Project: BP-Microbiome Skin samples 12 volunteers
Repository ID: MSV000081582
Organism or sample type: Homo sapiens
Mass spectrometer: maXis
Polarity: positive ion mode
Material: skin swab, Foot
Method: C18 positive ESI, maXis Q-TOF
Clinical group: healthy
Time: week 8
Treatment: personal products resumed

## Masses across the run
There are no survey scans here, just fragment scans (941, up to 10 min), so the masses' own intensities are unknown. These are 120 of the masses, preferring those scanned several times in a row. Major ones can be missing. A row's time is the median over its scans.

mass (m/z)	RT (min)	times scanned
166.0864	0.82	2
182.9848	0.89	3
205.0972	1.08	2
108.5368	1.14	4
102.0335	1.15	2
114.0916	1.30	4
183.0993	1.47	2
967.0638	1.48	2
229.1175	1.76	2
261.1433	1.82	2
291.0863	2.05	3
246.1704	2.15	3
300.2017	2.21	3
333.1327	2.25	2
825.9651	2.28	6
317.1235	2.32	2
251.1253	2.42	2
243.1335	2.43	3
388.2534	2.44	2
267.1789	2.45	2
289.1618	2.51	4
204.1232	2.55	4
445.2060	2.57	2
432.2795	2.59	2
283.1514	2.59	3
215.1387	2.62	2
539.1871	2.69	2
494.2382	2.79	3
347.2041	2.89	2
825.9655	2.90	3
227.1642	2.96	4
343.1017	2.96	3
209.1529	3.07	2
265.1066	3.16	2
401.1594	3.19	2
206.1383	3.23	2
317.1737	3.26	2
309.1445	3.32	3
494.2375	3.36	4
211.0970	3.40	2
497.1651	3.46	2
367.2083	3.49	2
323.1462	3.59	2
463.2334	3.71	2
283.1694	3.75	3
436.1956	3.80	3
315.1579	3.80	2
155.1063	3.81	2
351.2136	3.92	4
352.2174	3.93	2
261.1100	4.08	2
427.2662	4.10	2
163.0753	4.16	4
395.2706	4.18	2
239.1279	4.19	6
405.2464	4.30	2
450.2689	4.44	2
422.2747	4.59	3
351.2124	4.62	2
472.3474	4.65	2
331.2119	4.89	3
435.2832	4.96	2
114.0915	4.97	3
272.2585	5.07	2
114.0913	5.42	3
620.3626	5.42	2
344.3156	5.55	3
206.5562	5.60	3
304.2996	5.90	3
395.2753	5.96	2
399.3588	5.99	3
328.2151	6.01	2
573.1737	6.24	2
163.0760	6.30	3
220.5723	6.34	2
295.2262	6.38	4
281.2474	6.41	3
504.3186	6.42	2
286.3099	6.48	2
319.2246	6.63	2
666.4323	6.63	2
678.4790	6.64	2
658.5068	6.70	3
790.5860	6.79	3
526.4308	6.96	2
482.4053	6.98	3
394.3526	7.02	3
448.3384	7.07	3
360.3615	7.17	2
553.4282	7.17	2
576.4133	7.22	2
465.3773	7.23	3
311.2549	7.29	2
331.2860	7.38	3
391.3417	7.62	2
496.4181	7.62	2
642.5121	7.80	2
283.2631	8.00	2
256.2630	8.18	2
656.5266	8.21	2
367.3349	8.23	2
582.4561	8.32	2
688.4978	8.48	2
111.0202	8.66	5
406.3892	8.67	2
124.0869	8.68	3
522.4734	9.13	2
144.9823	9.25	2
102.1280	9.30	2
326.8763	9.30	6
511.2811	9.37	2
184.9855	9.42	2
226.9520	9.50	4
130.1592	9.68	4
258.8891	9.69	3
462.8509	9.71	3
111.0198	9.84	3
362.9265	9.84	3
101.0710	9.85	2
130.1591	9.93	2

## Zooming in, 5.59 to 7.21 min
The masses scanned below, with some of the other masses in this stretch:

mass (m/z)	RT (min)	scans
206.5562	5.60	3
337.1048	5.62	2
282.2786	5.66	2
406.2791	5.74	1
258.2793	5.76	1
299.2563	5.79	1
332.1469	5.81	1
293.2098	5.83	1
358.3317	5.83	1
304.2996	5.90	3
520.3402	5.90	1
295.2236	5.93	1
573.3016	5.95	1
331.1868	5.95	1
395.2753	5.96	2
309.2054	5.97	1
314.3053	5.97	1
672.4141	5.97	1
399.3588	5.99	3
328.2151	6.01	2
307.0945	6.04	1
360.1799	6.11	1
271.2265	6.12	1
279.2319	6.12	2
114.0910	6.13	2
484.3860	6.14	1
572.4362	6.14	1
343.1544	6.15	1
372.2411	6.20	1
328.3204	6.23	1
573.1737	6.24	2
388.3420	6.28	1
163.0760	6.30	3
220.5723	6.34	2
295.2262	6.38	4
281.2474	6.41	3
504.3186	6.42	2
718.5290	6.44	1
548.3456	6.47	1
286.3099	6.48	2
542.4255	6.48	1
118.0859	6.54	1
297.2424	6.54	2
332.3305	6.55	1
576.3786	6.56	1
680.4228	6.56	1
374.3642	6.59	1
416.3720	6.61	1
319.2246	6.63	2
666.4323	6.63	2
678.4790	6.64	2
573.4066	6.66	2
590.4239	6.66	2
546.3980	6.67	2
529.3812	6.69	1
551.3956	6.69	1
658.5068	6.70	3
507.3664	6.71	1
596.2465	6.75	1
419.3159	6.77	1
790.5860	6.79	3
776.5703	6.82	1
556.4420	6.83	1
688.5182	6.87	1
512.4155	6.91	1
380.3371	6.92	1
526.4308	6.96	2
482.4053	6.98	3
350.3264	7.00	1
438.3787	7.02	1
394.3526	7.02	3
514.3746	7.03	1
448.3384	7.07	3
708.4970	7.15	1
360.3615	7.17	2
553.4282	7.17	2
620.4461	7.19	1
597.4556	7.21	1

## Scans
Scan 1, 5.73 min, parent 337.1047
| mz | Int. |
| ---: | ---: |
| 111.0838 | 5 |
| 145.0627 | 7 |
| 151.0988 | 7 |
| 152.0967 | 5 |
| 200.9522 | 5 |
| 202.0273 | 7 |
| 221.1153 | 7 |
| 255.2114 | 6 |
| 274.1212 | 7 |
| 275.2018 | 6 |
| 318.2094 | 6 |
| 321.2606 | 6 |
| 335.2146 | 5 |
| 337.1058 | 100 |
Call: Best ion formula, uncertain: C18H18NaO5+. Another ion of the same compound would help confirm this.

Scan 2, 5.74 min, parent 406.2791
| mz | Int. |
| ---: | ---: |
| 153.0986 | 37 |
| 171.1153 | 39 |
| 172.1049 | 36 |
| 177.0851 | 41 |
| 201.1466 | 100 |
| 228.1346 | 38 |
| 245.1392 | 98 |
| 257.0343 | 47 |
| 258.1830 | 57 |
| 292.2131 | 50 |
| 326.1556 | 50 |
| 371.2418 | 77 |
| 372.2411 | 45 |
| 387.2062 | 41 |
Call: Losses from the precursor: H2O + NH3 to 371.2418. The ion is C20H40NO7+. This scan alone may not settle the call. Much of the strong signal is not assigned to this ion.

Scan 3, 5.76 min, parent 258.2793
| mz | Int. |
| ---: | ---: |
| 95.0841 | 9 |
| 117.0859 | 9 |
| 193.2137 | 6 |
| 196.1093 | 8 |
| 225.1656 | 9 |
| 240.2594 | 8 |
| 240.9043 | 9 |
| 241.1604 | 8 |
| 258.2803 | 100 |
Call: Best ion formula, uncertain: C16H36NO+. This scan alone may not settle the call.

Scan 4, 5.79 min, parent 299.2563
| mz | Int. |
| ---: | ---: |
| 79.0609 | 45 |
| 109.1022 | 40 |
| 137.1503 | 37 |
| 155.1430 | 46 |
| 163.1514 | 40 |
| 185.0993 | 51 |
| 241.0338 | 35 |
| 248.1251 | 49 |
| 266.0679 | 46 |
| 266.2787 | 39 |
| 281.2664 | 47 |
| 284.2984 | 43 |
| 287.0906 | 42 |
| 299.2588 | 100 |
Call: Best ion formula, uncertain: C18H35O3+. This scan alone may not settle the call. Much of the strong signal is not assigned to this ion.

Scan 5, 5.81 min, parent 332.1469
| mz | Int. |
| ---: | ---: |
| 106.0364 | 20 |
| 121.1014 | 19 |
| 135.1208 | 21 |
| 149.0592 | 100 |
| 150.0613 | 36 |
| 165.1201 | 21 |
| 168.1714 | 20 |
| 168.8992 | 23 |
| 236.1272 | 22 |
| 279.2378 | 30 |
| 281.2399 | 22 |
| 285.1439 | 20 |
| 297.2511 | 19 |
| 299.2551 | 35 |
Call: Best ion formula, uncertain: C18H22NO5+. This scan alone may not settle the call. Much of the strong signal is not assigned to this ion.

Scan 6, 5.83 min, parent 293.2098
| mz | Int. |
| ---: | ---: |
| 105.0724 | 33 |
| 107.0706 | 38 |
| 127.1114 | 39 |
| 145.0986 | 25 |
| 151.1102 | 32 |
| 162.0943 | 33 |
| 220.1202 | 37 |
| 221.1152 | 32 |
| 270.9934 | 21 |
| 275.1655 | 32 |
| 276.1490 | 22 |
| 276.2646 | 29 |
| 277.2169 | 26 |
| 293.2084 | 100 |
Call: Best ion formula, uncertain: C18H29O3+. This spectrum alone may not be enough to confirm it.

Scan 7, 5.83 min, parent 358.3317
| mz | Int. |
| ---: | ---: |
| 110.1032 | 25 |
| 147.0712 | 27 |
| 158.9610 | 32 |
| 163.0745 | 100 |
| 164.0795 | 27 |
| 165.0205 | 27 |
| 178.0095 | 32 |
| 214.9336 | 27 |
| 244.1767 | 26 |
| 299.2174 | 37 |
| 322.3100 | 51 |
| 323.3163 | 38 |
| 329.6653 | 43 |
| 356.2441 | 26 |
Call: Losses from the precursor: 2 H2O to 322.3100. Best ion formula, uncertain: C21H44NO3+. Much of the strong signal is not assigned to this ion.

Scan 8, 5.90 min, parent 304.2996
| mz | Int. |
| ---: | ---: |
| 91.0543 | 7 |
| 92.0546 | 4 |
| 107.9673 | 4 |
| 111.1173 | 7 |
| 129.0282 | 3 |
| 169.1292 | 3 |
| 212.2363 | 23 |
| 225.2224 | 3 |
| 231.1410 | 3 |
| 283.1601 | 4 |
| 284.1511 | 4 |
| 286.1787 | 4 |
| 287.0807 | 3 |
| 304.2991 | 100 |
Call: Peaks explained: 212.2363 C14H30N+, 91.0543 C7H7+. The ion is C21H38N+.

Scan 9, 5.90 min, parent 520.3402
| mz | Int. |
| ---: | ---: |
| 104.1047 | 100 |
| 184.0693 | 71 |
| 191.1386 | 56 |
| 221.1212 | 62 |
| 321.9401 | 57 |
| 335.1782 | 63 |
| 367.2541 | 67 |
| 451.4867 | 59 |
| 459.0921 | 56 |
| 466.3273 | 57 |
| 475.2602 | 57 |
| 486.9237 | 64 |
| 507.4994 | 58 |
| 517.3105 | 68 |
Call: The ion is C26H51NO7P+. This scan alone may not settle the call. Much of the strong signal is not assigned to this ion.

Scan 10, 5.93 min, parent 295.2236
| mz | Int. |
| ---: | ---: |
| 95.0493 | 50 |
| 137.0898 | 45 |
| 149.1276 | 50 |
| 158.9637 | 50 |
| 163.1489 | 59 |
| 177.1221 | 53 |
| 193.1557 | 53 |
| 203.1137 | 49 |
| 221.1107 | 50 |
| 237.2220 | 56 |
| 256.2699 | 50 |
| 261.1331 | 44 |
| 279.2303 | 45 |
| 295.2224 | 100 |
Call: Small ions: 163.1489 C12H19+, 149.1276 C6H17N2O2+.

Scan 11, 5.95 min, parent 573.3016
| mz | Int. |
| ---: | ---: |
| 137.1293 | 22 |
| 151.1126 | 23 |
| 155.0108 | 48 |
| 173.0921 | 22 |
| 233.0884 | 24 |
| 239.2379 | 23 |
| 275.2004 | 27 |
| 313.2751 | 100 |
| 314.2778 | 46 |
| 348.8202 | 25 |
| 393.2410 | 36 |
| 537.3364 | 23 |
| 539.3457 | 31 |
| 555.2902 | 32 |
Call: Losses from the precursor: H2O to 555.2902, C6H12O6 to 393.2410. Small ions: 151.1126 C10H15O+.

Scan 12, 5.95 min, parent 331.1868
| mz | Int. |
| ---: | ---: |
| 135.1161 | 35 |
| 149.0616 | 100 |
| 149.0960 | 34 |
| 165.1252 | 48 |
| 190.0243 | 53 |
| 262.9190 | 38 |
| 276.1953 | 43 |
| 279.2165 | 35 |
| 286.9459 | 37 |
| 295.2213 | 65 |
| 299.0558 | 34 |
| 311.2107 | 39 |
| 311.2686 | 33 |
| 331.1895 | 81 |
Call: Best ion formula, uncertain: C18H28NaO4+. Another ion of the same compound would help confirm this. Much of the strong signal is not assigned to this ion.

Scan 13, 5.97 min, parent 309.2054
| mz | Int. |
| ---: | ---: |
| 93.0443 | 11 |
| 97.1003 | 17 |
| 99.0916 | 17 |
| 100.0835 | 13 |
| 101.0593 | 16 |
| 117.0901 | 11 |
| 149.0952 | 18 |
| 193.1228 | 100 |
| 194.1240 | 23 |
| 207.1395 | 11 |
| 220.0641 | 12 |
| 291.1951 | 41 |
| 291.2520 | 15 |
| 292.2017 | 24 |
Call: Losses from the precursor: H2O to 291.1951. Best ion formula, uncertain: C18H29O4+.

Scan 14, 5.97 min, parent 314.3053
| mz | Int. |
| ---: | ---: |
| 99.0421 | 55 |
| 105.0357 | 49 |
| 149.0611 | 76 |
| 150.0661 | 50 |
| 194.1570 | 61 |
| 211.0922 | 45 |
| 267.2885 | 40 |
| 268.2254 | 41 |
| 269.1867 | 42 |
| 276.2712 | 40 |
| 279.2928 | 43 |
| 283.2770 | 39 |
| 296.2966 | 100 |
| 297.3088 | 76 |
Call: Best ion formula, uncertain: C19H40NO2+. Much of the strong signal is not assigned to this ion.

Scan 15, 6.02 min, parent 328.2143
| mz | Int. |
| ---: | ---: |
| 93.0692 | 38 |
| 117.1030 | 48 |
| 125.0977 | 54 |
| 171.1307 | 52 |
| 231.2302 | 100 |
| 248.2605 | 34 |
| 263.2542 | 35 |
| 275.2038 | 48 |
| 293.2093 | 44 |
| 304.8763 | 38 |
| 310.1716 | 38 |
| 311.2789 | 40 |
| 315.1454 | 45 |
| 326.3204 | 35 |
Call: Best ion formula, uncertain: C17H30NO5+. This spectrum alone may not be enough to confirm it. Much of the strong signal is not assigned to this ion.

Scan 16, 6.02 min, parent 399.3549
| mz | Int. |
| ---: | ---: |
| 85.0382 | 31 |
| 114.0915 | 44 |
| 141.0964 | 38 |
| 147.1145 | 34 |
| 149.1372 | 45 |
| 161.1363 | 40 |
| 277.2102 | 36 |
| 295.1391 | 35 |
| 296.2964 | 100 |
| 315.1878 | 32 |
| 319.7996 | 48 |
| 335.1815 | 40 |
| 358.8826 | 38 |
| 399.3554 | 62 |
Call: The ion is C23H47N2O3+. This scan alone may not settle the call. Much of the strong signal is not assigned to this ion.

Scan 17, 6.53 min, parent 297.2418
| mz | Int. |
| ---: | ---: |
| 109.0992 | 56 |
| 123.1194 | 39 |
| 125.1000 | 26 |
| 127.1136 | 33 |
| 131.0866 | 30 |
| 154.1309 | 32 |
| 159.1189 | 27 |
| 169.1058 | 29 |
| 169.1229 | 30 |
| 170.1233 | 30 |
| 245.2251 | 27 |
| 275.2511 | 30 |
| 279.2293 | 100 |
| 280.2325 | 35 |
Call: Losses from the precursor: H2O to 279.2293. Assigned product ions: 279.2293 C18H31O2+, 169.1229 C10H17O2+, 131.0866 C10H11+. Best ion formula, uncertain: C18H33O3+. Much of the strong signal is not assigned to this ion.

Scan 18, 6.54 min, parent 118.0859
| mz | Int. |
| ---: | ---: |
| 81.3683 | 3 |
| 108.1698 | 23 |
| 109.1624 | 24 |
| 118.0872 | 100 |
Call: The ion is C5H12NO2+. This scan alone may not settle the call.

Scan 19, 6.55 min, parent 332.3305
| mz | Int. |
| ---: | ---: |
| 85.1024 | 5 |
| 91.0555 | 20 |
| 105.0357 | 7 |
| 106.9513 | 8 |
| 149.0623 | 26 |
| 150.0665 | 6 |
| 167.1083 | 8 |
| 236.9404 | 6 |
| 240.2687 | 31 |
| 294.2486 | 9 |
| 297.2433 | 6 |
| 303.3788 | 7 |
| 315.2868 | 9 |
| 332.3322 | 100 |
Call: Peaks explained: 240.2687 C16H34N+, 91.0555 C7H7+, 85.1024 C6H13+. [M]+ of C23H42N; a weak lead is Benzyl-dimethyl-tetradecylammonium, CCCCCCCCCCCCCC[N+](C)(C)Cc1ccccc1 or something close to it.

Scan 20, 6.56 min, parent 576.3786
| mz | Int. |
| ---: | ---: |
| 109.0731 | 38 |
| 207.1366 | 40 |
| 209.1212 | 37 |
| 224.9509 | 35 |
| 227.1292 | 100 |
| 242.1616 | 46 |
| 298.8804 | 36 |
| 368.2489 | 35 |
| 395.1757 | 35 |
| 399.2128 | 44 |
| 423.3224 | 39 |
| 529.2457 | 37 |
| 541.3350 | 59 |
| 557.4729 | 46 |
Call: Best ion formula, uncertain: C26H58NO10S+. This spectrum alone may not be enough to confirm it.

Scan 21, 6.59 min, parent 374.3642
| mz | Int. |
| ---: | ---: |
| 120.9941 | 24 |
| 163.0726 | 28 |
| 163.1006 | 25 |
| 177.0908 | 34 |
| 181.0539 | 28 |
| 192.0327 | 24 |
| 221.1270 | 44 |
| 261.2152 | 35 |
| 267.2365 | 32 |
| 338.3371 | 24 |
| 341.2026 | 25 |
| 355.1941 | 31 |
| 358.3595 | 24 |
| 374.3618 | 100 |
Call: Best ion formula, uncertain: C22H48NO3+. This scan alone may not settle the call. Much of the strong signal is not assigned to this ion.

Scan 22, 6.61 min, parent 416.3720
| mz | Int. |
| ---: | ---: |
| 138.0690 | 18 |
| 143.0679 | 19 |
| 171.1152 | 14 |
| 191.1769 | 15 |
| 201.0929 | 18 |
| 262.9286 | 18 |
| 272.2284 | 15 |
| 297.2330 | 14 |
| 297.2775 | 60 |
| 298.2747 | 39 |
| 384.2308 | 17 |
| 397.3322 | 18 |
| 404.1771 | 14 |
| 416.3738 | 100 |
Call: Best ion formula, uncertain: C24H50NO4+. This scan alone may not settle the call.

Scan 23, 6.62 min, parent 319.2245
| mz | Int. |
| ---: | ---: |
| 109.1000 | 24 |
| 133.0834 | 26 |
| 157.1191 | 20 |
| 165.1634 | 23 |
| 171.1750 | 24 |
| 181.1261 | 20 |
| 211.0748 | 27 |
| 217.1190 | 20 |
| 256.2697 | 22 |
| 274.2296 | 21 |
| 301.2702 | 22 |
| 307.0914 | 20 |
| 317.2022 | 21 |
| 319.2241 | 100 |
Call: The ion is C18H32NaO3+. Another ion of the same compound would help confirm this. Much of the strong signal is not assigned to this ion.

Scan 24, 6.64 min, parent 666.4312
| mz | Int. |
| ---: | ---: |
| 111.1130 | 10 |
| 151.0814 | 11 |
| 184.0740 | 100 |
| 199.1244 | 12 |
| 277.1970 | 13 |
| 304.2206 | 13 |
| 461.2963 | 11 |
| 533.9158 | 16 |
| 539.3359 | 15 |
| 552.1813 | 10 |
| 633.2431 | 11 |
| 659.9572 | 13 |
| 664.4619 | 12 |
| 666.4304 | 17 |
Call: Best ion formula, uncertain: C33H65NO10P+. This scan alone may not settle the call.

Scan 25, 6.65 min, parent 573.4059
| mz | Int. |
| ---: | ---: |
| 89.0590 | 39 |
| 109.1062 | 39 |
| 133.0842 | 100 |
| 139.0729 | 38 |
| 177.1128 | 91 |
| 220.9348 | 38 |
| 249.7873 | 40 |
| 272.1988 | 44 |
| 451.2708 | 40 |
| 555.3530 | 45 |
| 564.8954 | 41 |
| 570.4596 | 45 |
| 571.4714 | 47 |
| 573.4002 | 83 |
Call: Small ions: 89.0590 C4H9O2+.

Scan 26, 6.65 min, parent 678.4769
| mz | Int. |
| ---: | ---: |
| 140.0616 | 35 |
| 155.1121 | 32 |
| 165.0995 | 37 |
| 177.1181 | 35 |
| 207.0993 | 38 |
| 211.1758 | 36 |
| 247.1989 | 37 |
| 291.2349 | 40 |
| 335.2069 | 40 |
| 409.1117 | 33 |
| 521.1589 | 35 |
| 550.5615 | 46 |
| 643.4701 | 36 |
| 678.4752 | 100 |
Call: Best ion formula, uncertain: C35H68NO11+. This scan alone may not settle the call. Much of the strong signal is not assigned to this ion.

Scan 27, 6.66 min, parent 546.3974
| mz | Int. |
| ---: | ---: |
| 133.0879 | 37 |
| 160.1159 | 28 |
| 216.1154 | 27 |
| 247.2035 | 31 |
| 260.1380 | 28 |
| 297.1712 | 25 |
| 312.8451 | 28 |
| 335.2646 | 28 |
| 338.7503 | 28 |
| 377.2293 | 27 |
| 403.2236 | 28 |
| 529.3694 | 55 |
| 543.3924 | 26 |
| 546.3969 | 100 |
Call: Losses from the precursor: NH3 to 529.3694. Best ion formula, uncertain: C29H56NO8+. This scan alone may not settle the call.

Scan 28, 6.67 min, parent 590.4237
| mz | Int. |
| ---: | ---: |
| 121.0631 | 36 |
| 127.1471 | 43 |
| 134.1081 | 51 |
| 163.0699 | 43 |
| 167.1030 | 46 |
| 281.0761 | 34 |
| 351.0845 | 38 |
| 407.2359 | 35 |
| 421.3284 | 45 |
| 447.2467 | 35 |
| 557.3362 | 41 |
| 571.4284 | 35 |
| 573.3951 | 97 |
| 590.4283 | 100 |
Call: Losses from the precursor: NH3 to 573.3951. Best ion formula, uncertain: C31H60NO9+. This scan alone may not settle the call. Much of the strong signal is not assigned to this ion.

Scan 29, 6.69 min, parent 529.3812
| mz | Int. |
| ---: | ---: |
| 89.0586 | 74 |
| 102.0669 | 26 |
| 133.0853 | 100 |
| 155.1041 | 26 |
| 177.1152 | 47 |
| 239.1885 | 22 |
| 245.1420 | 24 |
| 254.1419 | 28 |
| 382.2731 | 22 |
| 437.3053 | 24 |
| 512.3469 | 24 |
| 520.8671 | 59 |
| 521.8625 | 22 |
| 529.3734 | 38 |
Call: Small ions: 89.0586 C4H9O2+.

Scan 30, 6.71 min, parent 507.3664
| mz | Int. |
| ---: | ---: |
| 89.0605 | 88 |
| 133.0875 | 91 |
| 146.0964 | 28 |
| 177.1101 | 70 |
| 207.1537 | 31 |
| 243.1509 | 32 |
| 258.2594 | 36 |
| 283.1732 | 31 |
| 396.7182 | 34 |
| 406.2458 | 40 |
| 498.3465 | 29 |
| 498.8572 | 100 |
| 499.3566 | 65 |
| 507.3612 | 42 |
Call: Small ions: 146.0964 C10H12N+, 89.0605 C4H9O2+.

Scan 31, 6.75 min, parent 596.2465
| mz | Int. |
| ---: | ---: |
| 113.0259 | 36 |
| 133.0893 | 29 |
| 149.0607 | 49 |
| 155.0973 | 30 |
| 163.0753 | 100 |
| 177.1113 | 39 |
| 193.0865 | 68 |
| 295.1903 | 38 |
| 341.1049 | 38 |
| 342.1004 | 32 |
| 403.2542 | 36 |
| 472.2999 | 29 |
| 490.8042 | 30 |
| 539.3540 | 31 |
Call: Best ion formula, uncertain: C32H38NO10+. This spectrum alone may not be enough to confirm it.

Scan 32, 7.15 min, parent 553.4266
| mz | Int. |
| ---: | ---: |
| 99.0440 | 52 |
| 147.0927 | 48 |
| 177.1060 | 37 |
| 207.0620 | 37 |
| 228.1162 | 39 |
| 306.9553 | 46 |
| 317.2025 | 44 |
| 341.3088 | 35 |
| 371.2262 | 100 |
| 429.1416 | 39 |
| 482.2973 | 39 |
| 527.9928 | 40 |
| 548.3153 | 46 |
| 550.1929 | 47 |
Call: Best ion formula, uncertain: C29H61O9+. This scan alone may not settle the call. Much of the strong signal is not assigned to this ion.

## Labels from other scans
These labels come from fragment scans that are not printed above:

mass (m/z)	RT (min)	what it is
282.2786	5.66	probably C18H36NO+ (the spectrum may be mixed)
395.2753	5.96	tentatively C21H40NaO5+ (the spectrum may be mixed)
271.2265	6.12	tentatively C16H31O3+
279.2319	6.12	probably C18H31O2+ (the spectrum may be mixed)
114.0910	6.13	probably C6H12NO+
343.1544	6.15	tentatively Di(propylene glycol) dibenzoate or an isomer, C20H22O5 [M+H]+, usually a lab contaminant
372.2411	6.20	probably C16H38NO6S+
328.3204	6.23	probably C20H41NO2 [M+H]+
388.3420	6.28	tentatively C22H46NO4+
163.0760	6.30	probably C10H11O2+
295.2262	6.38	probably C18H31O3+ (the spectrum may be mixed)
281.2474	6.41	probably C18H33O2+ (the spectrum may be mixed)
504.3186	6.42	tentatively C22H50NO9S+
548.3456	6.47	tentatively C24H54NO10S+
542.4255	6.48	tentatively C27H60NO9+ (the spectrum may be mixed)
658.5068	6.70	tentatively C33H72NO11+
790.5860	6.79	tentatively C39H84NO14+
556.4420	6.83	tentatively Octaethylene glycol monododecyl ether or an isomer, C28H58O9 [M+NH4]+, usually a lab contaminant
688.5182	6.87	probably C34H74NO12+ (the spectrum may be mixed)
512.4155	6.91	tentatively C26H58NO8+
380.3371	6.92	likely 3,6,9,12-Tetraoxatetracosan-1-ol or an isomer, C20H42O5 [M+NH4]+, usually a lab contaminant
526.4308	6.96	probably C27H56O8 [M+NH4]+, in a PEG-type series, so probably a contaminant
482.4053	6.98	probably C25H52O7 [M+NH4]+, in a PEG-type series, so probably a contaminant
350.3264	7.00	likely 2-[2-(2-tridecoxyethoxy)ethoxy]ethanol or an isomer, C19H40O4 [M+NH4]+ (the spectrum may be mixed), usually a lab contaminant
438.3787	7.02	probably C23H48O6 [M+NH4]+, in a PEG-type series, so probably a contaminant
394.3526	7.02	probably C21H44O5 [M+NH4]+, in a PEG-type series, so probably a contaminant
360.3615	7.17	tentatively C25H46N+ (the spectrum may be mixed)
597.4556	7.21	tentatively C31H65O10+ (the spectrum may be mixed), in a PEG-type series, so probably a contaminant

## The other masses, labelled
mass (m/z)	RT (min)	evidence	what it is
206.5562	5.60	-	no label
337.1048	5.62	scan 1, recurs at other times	tentatively C18H18NaO5+ (perhaps background, or a peak's tail)
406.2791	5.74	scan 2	probably C20H40NO7+ (the spectrum may be mixed)
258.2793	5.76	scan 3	tentatively C16H36NO+
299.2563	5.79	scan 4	tentatively C18H35O3+ (the spectrum may be mixed)
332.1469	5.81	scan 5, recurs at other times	tentatively C18H22NO5+ (the spectrum may be mixed) (perhaps background, or a peak's tail)
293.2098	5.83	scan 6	tentatively C18H29O3+
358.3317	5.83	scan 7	tentatively C21H44NO3+ (the spectrum may be mixed)
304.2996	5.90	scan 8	probably C21H38N+
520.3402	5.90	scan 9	probably C26H51NO7P+ (the spectrum may be mixed)
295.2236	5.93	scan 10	no label
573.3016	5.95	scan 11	no label
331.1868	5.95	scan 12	tentatively C18H28NaO4+ (the spectrum may be mixed)
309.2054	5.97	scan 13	tentatively C18H29O4+
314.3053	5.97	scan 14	tentatively C19H40NO2+ (the spectrum may be mixed)
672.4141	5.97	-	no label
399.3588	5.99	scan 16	probably C23H47N2O3+ (the spectrum may be mixed)
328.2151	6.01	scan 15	tentatively C17H30NO5+ (the spectrum may be mixed)
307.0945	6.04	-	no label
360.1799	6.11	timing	probably [M+NH4]+ of the molecule that gives 343.1544 (tentatively Di(propylene glycol) dibenzoate or an isomer), usually a lab contaminant
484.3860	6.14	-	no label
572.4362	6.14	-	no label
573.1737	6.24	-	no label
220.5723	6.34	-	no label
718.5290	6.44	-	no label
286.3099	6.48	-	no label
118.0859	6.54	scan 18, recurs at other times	probably C5H12NO2+ (perhaps background, or a peak's tail)
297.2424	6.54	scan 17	tentatively C18H33O3+ (the spectrum may be mixed)
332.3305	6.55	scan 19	tentatively Benzyl-dimethyl-tetradecylammonium or an isomer, C23H42N [M]+, usually a lab contaminant
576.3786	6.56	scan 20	tentatively C26H58NO10S+
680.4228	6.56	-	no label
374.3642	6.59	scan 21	tentatively C22H48NO3+ (the spectrum may be mixed)
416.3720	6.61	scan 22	tentatively C24H50NO4+
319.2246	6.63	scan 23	probably C18H32NaO3+ (the spectrum may be mixed)
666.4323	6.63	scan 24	tentatively C33H65NO10P+
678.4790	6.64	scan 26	tentatively C35H68NO11+ (the spectrum may be mixed), in a PEG-type series, so probably a contaminant
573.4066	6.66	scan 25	no label
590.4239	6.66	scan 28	tentatively C31H60NO9+ (the spectrum may be mixed), in a PEG-type series, so probably a contaminant
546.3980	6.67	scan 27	tentatively C29H56NO8+, in a PEG-type series, so probably a contaminant
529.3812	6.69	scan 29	no label
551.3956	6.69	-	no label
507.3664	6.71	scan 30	no label
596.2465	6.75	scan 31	tentatively C32H38NO10+
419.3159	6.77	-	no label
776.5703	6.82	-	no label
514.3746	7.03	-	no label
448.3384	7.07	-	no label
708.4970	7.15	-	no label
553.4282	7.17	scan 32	tentatively C29H61O9+ (the spectrum may be mixed), in a PEG-type series, so probably a contaminant
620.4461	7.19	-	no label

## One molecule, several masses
- At 6.15 min, 2 masses probably come from one molecule, tentatively Di(propylene glycol) dibenzoate or an isomer (C20H22O5), usually a lab contaminant: 343.1544 [M+H]+ and 360.1799 [M+NH4]+.